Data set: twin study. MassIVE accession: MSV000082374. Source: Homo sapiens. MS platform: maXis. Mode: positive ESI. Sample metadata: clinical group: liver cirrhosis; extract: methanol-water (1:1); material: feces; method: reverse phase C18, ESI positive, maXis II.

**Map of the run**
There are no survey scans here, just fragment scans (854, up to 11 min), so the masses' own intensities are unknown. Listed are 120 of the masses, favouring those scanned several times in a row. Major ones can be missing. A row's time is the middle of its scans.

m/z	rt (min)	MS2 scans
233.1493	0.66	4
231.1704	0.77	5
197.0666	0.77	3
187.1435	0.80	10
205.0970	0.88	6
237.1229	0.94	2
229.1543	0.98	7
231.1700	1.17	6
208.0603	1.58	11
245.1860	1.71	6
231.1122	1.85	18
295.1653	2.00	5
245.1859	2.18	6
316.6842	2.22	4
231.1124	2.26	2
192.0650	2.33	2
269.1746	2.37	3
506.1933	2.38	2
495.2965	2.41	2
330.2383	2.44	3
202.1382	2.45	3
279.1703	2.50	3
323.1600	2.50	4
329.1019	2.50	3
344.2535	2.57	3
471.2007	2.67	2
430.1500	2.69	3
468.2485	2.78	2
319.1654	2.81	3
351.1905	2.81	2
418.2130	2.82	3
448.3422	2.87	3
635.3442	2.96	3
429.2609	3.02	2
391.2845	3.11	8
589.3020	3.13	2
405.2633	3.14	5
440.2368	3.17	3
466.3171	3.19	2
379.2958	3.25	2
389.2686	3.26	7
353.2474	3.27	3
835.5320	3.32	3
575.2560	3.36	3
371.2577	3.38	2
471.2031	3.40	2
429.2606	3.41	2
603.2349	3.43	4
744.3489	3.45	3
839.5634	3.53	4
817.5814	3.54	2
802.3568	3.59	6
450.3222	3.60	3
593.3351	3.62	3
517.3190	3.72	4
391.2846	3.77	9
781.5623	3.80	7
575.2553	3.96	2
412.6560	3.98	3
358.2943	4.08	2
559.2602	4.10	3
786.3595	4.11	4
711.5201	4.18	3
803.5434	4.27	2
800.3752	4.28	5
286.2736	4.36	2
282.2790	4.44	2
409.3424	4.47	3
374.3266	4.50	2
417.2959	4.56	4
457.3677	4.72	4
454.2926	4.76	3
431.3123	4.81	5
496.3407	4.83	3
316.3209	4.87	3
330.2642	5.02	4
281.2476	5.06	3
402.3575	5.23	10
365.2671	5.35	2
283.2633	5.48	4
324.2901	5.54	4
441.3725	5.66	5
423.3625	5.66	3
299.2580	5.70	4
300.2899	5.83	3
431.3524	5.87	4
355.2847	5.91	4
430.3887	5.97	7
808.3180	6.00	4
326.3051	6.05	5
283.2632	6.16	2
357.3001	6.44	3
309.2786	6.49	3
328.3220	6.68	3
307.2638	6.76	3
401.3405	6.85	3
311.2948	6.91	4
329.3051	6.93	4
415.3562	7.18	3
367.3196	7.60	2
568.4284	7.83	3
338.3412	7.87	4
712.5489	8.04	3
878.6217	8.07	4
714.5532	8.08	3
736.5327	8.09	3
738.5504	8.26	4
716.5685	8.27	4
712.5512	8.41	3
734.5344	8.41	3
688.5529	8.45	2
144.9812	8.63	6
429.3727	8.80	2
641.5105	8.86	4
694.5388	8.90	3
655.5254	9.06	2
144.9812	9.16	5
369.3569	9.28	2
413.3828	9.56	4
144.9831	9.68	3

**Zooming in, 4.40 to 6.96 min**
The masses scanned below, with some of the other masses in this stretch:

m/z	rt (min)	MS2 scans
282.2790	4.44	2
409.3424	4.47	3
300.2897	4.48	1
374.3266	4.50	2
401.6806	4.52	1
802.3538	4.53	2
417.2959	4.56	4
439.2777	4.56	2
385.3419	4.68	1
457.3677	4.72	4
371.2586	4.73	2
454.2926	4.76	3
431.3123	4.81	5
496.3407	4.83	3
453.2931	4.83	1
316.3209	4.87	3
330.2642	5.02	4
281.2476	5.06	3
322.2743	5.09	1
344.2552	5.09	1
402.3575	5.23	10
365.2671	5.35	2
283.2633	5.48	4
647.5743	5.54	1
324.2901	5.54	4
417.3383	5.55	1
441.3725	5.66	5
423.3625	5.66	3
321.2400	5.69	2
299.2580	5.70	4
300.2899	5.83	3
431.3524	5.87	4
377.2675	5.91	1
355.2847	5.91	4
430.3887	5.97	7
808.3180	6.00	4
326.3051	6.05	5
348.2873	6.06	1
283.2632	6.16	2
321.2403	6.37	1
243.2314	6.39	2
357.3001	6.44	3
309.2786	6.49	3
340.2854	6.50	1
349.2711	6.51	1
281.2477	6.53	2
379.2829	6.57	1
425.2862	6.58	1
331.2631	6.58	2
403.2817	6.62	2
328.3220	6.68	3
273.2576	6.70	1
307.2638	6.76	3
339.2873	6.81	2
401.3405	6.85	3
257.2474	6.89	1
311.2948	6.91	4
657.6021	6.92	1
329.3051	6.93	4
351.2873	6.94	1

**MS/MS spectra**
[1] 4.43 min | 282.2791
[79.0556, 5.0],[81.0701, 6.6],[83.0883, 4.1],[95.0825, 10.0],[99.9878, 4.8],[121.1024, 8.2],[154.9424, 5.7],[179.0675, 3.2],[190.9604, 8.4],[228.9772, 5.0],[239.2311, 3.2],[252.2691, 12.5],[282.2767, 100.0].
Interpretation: Tentative composition C18H36NO+.

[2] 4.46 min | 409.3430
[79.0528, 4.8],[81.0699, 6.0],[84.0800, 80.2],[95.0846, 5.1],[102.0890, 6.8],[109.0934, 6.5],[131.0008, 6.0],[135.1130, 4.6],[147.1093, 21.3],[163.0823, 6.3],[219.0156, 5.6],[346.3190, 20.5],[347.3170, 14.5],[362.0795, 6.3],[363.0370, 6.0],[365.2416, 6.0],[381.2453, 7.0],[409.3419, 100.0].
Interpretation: Ion C24H45N2O3+, likely [M+H]+ of C24H44N2O3; structure open. A better scan would help confirm this.
Fragment ions: 409.3419 C24H45N2O3+ precursor | 347.3170 C23H41NO+• | 135.1130 C5H15N2O2+ | 95.0846 C7H11+ | 84.0800 C5H10N+ | 81.0699 C6H9+

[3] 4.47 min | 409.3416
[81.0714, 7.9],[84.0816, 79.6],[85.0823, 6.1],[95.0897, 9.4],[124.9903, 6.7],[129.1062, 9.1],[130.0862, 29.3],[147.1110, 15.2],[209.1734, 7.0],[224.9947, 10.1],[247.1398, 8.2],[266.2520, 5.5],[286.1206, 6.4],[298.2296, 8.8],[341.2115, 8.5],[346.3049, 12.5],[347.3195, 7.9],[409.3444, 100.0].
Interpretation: Small ions: 130.0862 C6H12NO2+. Formula: undetermined. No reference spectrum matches.

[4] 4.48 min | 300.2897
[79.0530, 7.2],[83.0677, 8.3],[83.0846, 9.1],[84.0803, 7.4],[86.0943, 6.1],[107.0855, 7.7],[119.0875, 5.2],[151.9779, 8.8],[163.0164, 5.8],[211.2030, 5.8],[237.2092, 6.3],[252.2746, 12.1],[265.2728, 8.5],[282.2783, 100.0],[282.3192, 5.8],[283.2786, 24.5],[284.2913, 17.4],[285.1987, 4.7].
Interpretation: Ion C18H38NO2+, likely [M+H]+ of C18H37NO2; structure open.
Fragment ions: 282.2783 C18H36NO+ loss of H2O | 107.0855 C8H11+ | 84.0803 C5H10N+ | 83.0846 C6H11+ | 79.0530 C6H7+

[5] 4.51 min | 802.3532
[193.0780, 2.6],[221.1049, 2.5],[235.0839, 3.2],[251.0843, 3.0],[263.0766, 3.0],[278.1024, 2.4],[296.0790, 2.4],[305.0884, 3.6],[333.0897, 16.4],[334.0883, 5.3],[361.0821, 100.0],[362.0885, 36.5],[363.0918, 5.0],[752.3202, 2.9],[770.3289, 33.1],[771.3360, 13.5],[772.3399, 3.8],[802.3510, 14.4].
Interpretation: Tentative composition C43H52N3O12+.
Fragment ions: 802.3510 C43H52N3O12+ precursor | 362.0885 C20H14N2O5+• | 333.0897 C24H13O2+

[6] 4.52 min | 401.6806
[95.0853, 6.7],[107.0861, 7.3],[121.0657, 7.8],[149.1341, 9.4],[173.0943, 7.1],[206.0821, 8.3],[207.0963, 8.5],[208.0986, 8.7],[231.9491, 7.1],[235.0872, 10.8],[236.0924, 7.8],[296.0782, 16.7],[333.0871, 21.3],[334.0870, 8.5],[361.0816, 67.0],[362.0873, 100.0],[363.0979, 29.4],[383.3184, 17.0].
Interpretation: Small ions: 95.0853 C7H11+. Formula: undetermined. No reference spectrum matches.

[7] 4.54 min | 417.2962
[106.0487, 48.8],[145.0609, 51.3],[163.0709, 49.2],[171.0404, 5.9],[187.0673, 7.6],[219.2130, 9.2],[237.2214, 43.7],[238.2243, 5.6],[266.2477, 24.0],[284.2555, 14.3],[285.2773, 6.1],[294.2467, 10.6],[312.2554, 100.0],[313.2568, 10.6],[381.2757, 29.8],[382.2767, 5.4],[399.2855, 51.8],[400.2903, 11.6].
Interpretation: Tentative composition C21H41N2O6+. A better scan would help confirm this.

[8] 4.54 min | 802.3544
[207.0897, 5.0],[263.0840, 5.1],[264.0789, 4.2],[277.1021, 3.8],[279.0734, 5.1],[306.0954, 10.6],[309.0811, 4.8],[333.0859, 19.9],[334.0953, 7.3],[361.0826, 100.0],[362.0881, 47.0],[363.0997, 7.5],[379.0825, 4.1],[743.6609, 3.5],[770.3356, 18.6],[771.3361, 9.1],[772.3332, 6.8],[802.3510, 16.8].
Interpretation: Tentative composition C43H52N3O12+.
Fragment ions: 802.3510 C43H52N3O12+ precursor | 363.0997 C25H15O3+ | 333.0859 C19H13N2O4+ | 309.0811 C11H17O10+ | 306.0954 C15H16NO6+ | 263.0840 C21H11+

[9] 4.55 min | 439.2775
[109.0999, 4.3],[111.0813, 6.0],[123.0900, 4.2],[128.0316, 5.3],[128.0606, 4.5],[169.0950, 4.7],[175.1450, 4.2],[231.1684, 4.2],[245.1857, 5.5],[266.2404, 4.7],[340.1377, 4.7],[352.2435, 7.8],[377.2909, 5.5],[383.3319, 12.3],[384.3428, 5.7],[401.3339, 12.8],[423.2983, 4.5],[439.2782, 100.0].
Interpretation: Ion formula C21H40N2NaO6+; adduct and structure open. This ion alone may not settle the call.

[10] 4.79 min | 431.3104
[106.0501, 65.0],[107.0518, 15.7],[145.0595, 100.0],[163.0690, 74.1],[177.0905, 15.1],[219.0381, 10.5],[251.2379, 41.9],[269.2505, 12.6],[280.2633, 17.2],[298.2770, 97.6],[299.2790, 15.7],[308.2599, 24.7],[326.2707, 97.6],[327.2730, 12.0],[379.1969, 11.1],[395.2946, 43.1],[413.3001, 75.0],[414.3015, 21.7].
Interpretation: Tentative composition C22H43N2O6+. A better scan would help confirm this.

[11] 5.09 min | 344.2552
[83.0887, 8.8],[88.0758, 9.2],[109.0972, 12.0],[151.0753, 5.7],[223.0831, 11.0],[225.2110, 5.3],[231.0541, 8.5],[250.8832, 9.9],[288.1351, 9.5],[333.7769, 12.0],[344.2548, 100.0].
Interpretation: Ion formula C20H35NNaO2+; adduct and structure open. This ion alone may not settle the call.

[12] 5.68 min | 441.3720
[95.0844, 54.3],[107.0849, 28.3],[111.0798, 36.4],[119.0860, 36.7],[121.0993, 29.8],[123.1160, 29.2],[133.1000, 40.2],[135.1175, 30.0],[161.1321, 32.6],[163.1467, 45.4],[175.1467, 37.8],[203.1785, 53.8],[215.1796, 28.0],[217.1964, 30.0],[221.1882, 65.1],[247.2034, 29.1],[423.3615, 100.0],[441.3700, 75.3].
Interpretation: Ion formula C30H49O2+; adduct and structure open. Class: Prenol lipids.
Fragment ions: 441.3700 C30H49O2+ precursor | 423.3615 C30H47O+ loss of H2O | 221.1882 C15H25O+ | 203.1785 C15H23+ | 175.1467 C13H19+ | 163.1467 C12H19+ | 161.1321 C12H17+ | 133.1000 C10H13+ | 123.1160 C9H15+ | 119.0860 C9H11+ | 111.0798 C7H11O+ | 107.0849 C8H11+ | 95.0844 C7H11+

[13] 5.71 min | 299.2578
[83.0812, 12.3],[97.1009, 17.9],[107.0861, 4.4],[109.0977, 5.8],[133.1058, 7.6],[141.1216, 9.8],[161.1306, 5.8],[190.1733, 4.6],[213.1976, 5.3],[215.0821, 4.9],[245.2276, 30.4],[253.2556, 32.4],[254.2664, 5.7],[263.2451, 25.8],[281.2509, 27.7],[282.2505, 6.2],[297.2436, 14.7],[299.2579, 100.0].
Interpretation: Ion formula C18H35O3+; adduct and structure open.

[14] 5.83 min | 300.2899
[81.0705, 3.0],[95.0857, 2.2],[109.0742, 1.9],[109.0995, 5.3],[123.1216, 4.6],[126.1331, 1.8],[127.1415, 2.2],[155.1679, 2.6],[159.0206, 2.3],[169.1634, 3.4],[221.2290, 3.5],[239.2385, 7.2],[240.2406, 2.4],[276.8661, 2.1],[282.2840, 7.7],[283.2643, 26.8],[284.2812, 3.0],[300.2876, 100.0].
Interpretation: Ion formula C18H38NO2+; adduct and structure open.

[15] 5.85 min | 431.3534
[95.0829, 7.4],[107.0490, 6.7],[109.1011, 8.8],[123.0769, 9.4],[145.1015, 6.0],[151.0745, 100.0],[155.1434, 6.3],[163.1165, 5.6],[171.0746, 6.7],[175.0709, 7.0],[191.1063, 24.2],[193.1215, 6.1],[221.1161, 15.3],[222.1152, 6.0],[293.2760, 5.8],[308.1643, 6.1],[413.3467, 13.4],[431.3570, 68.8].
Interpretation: Small ions: 109.1011 C8H13+, 107.0490 C7H7O+. Ranked ion formulas (unconfirmed): C25H51O3S+ 0.11. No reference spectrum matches.

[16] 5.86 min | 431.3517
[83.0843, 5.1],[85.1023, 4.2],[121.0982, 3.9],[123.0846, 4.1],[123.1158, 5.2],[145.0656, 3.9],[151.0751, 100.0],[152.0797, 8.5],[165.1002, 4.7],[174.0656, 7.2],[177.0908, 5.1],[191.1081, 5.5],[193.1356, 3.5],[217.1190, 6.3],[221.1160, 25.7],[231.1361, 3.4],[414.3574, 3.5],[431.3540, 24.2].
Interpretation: Tentative composition C28H47O3+. A better scan would help confirm this.
Fragment ions: 431.3540 C28H47O3+ precursor | 221.1160 C13H17O3+ | 177.0908 C11H13O2+ | 151.0751 C9H11O2+ | 123.1158 C9H15+ | 83.0843 C6H11+

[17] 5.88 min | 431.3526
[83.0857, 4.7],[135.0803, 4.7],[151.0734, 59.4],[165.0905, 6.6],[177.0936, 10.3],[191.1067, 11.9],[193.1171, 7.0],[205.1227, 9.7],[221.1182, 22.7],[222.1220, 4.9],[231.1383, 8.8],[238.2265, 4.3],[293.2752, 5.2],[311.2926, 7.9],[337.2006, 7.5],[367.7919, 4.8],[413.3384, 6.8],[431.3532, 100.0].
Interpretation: Small ions: 165.0905 C10H13O2+, 135.0803 C9H11O+, 83.0857 C6H11+. Formula: undetermined. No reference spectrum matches.

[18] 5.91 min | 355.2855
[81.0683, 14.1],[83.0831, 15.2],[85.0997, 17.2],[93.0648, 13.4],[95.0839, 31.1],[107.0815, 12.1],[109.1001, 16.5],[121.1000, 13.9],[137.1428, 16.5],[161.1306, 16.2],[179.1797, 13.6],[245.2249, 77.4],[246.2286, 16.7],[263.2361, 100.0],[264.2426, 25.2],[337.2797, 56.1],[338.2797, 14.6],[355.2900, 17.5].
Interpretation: Ion formula C21H39O4+; adduct and structure open. A better scan would help confirm this.

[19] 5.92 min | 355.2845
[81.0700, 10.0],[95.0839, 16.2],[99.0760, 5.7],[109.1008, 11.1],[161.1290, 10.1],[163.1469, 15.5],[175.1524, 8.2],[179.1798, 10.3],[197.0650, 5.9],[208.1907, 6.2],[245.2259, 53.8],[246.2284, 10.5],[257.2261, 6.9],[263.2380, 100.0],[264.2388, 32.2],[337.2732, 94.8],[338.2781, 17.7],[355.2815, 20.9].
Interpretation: Ion formula C21H39O4+; adduct and structure open.

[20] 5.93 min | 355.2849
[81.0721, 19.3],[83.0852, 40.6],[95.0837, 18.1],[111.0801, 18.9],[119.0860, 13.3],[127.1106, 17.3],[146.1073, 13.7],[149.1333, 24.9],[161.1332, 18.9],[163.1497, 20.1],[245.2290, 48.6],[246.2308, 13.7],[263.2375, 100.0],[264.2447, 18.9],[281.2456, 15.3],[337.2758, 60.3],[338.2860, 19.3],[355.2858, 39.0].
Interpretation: Tentative composition C21H39O4+.

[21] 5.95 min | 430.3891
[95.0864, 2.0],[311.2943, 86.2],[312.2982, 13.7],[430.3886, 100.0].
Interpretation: Ion formula C25H52NO4+; adduct and structure open.

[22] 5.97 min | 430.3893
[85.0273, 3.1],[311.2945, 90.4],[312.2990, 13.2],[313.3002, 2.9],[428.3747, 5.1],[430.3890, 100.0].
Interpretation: Ion formula C25H52NO4+; adduct and structure open.

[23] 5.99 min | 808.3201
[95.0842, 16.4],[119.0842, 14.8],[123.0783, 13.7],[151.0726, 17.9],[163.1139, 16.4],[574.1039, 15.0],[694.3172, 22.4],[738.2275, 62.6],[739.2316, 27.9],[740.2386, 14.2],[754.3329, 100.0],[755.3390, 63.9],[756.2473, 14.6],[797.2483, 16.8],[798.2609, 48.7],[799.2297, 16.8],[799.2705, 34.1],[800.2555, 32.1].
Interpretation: Formula: undetermined. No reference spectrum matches.

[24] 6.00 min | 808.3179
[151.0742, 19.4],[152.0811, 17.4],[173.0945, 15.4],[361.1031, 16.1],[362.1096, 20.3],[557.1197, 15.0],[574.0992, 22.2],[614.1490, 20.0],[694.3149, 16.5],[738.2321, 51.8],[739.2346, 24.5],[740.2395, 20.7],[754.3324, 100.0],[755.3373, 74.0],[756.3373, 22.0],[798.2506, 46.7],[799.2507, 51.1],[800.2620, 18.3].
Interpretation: Small ions: 152.0811 C7H10N3O+. Formula: undetermined. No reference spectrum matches.

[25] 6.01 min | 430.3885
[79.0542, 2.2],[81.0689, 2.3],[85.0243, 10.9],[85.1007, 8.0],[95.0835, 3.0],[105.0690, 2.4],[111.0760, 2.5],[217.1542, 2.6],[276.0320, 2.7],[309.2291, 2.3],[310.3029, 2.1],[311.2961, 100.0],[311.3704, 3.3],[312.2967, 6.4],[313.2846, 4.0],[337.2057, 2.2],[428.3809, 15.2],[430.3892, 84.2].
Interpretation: Ion formula C25H52NO4+; adduct and structure open. A better scan would help confirm this.

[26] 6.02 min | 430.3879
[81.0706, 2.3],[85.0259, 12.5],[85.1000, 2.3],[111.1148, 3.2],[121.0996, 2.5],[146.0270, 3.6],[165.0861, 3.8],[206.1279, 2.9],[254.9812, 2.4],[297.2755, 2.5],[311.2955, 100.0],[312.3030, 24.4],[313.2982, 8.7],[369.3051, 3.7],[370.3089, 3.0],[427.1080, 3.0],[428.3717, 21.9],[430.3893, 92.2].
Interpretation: Ion formula C25H52NO4+; adduct and structure open. A better scan would help confirm this.

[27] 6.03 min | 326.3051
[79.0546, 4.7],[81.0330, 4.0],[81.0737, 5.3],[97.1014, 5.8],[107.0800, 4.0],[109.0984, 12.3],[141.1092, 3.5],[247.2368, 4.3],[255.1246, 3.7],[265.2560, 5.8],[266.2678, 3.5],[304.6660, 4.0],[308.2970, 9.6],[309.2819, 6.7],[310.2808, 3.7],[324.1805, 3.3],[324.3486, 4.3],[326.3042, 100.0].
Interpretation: Ion formula C20H40NO2+; adduct and structure open.

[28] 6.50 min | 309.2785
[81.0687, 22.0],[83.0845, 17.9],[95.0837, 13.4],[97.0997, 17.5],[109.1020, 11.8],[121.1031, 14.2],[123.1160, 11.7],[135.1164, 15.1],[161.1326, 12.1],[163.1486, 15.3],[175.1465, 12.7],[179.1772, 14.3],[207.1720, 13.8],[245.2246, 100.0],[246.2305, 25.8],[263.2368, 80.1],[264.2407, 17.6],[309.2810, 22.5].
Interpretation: Ion formula C20H37O2+; adduct and structure open. A better scan would help confirm this.

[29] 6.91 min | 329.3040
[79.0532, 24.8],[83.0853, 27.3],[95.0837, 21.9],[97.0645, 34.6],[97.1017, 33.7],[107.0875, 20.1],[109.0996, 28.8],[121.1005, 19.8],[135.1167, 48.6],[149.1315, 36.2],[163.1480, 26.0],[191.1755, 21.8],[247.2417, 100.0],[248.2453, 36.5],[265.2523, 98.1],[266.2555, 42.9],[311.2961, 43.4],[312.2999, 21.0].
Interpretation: Ion C20H41O3+, likely [M+H]+ of C20H40O3; structure open.
Fragment ions: 265.2523 C18H33O+ | 247.2417 C18H31+ | 163.1480 C12H19+ | 149.1315 C11H17+ | 135.1167 C10H15+ | 121.1005 C9H13+ | 97.1017 C7H13+ | 97.0645 C6H9O+ | 83.0853 C6H11+ | 79.0532 C6H7+
Possible structures for C20H40O3 [M+H]+ (probability): ethyl 12-hydroxyoctadecanoate, CCCCCCC(O)CCCCCCCCCCC(=O)OCC 0.09 | ethyl 10-hydroxyoctadecanoate, CCCCCCCCC(O)CCCCCCCCC(=O)OCC 0.07 | ethyl 9-hydroxyoctadecanoate, CCCCCCCCCC(O)CCCCCCCC(=O)OCC 0.06 | other 0.78

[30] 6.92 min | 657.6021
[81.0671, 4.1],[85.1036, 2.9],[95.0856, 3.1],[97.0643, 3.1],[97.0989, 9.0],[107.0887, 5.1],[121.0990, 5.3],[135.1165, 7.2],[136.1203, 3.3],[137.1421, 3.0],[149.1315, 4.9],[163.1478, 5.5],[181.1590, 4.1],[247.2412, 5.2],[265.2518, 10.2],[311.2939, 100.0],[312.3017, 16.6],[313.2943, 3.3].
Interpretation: Ion formula C40H81O6+; adduct and structure open. Class: Fatty Acyls.
Fragment ions: 311.2939 C20H39O2+ | 265.2518 C18H33O+ | 247.2412 C18H31+ | 163.1478 C12H19+ | 149.1315 C11H17+ | 135.1165 C10H15+

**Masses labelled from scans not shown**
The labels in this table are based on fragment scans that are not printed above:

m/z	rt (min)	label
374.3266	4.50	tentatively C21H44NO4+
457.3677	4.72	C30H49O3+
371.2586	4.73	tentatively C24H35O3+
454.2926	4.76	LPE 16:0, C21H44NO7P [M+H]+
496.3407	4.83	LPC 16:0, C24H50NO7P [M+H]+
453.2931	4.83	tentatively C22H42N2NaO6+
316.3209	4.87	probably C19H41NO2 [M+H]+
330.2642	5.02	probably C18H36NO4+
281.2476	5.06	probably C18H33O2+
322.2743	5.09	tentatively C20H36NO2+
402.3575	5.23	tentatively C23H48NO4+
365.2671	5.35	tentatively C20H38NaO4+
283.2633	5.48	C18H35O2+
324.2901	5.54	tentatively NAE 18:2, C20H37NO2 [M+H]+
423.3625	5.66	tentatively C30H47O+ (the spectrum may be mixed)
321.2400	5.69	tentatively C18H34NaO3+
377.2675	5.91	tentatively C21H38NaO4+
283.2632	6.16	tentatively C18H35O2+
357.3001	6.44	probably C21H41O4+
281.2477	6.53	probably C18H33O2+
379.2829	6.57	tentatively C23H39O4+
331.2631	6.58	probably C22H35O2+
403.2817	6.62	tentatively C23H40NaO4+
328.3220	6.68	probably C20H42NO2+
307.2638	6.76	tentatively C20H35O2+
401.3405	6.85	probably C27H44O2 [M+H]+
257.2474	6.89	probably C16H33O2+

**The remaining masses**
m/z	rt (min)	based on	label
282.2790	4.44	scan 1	tentatively C18H36NO+
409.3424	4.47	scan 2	probably C24H44N2O3 [M+H]+
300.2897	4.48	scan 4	probably C18H37NO2 [M+H]+
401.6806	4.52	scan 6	unknown
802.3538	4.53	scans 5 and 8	tentatively C43H52N3O12+
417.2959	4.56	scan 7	tentatively C21H41N2O6+
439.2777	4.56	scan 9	probably C21H40N2NaO6+
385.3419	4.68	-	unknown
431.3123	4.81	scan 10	tentatively C22H43N2O6+
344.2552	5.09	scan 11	probably C20H35NNaO2+
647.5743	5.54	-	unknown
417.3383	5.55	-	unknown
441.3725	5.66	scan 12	C30H49O2+
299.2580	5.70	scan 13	probably C18H35O3+
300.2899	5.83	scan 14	probably C18H38NO2+
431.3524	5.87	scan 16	tentatively C28H47O3+
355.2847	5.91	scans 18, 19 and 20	probably C21H39O4+
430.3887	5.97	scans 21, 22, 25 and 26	probably C25H52NO4+
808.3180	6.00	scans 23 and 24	unknown
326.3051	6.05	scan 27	probably C20H40NO2+
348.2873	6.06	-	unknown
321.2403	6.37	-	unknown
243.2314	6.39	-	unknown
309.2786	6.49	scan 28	probably C20H37O2+
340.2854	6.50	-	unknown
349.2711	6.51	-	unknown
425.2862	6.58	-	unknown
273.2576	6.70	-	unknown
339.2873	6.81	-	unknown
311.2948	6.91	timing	probably [M+H-H2O]+ of the molecule that gives 329.3051 (C20H40O3)
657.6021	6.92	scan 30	C40H81O6+
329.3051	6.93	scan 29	probably C20H40O3 [M+H]+
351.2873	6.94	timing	probably [M+Na]+ of the molecule that gives 329.3051 (C20H40O3)

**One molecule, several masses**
- At 6.93 min, 3 masses probably come from one molecule, C20H40O3: 329.3051 [M+H]+, 351.2873 [M+Na]+ and 311.2948 [M+H-H2O]+.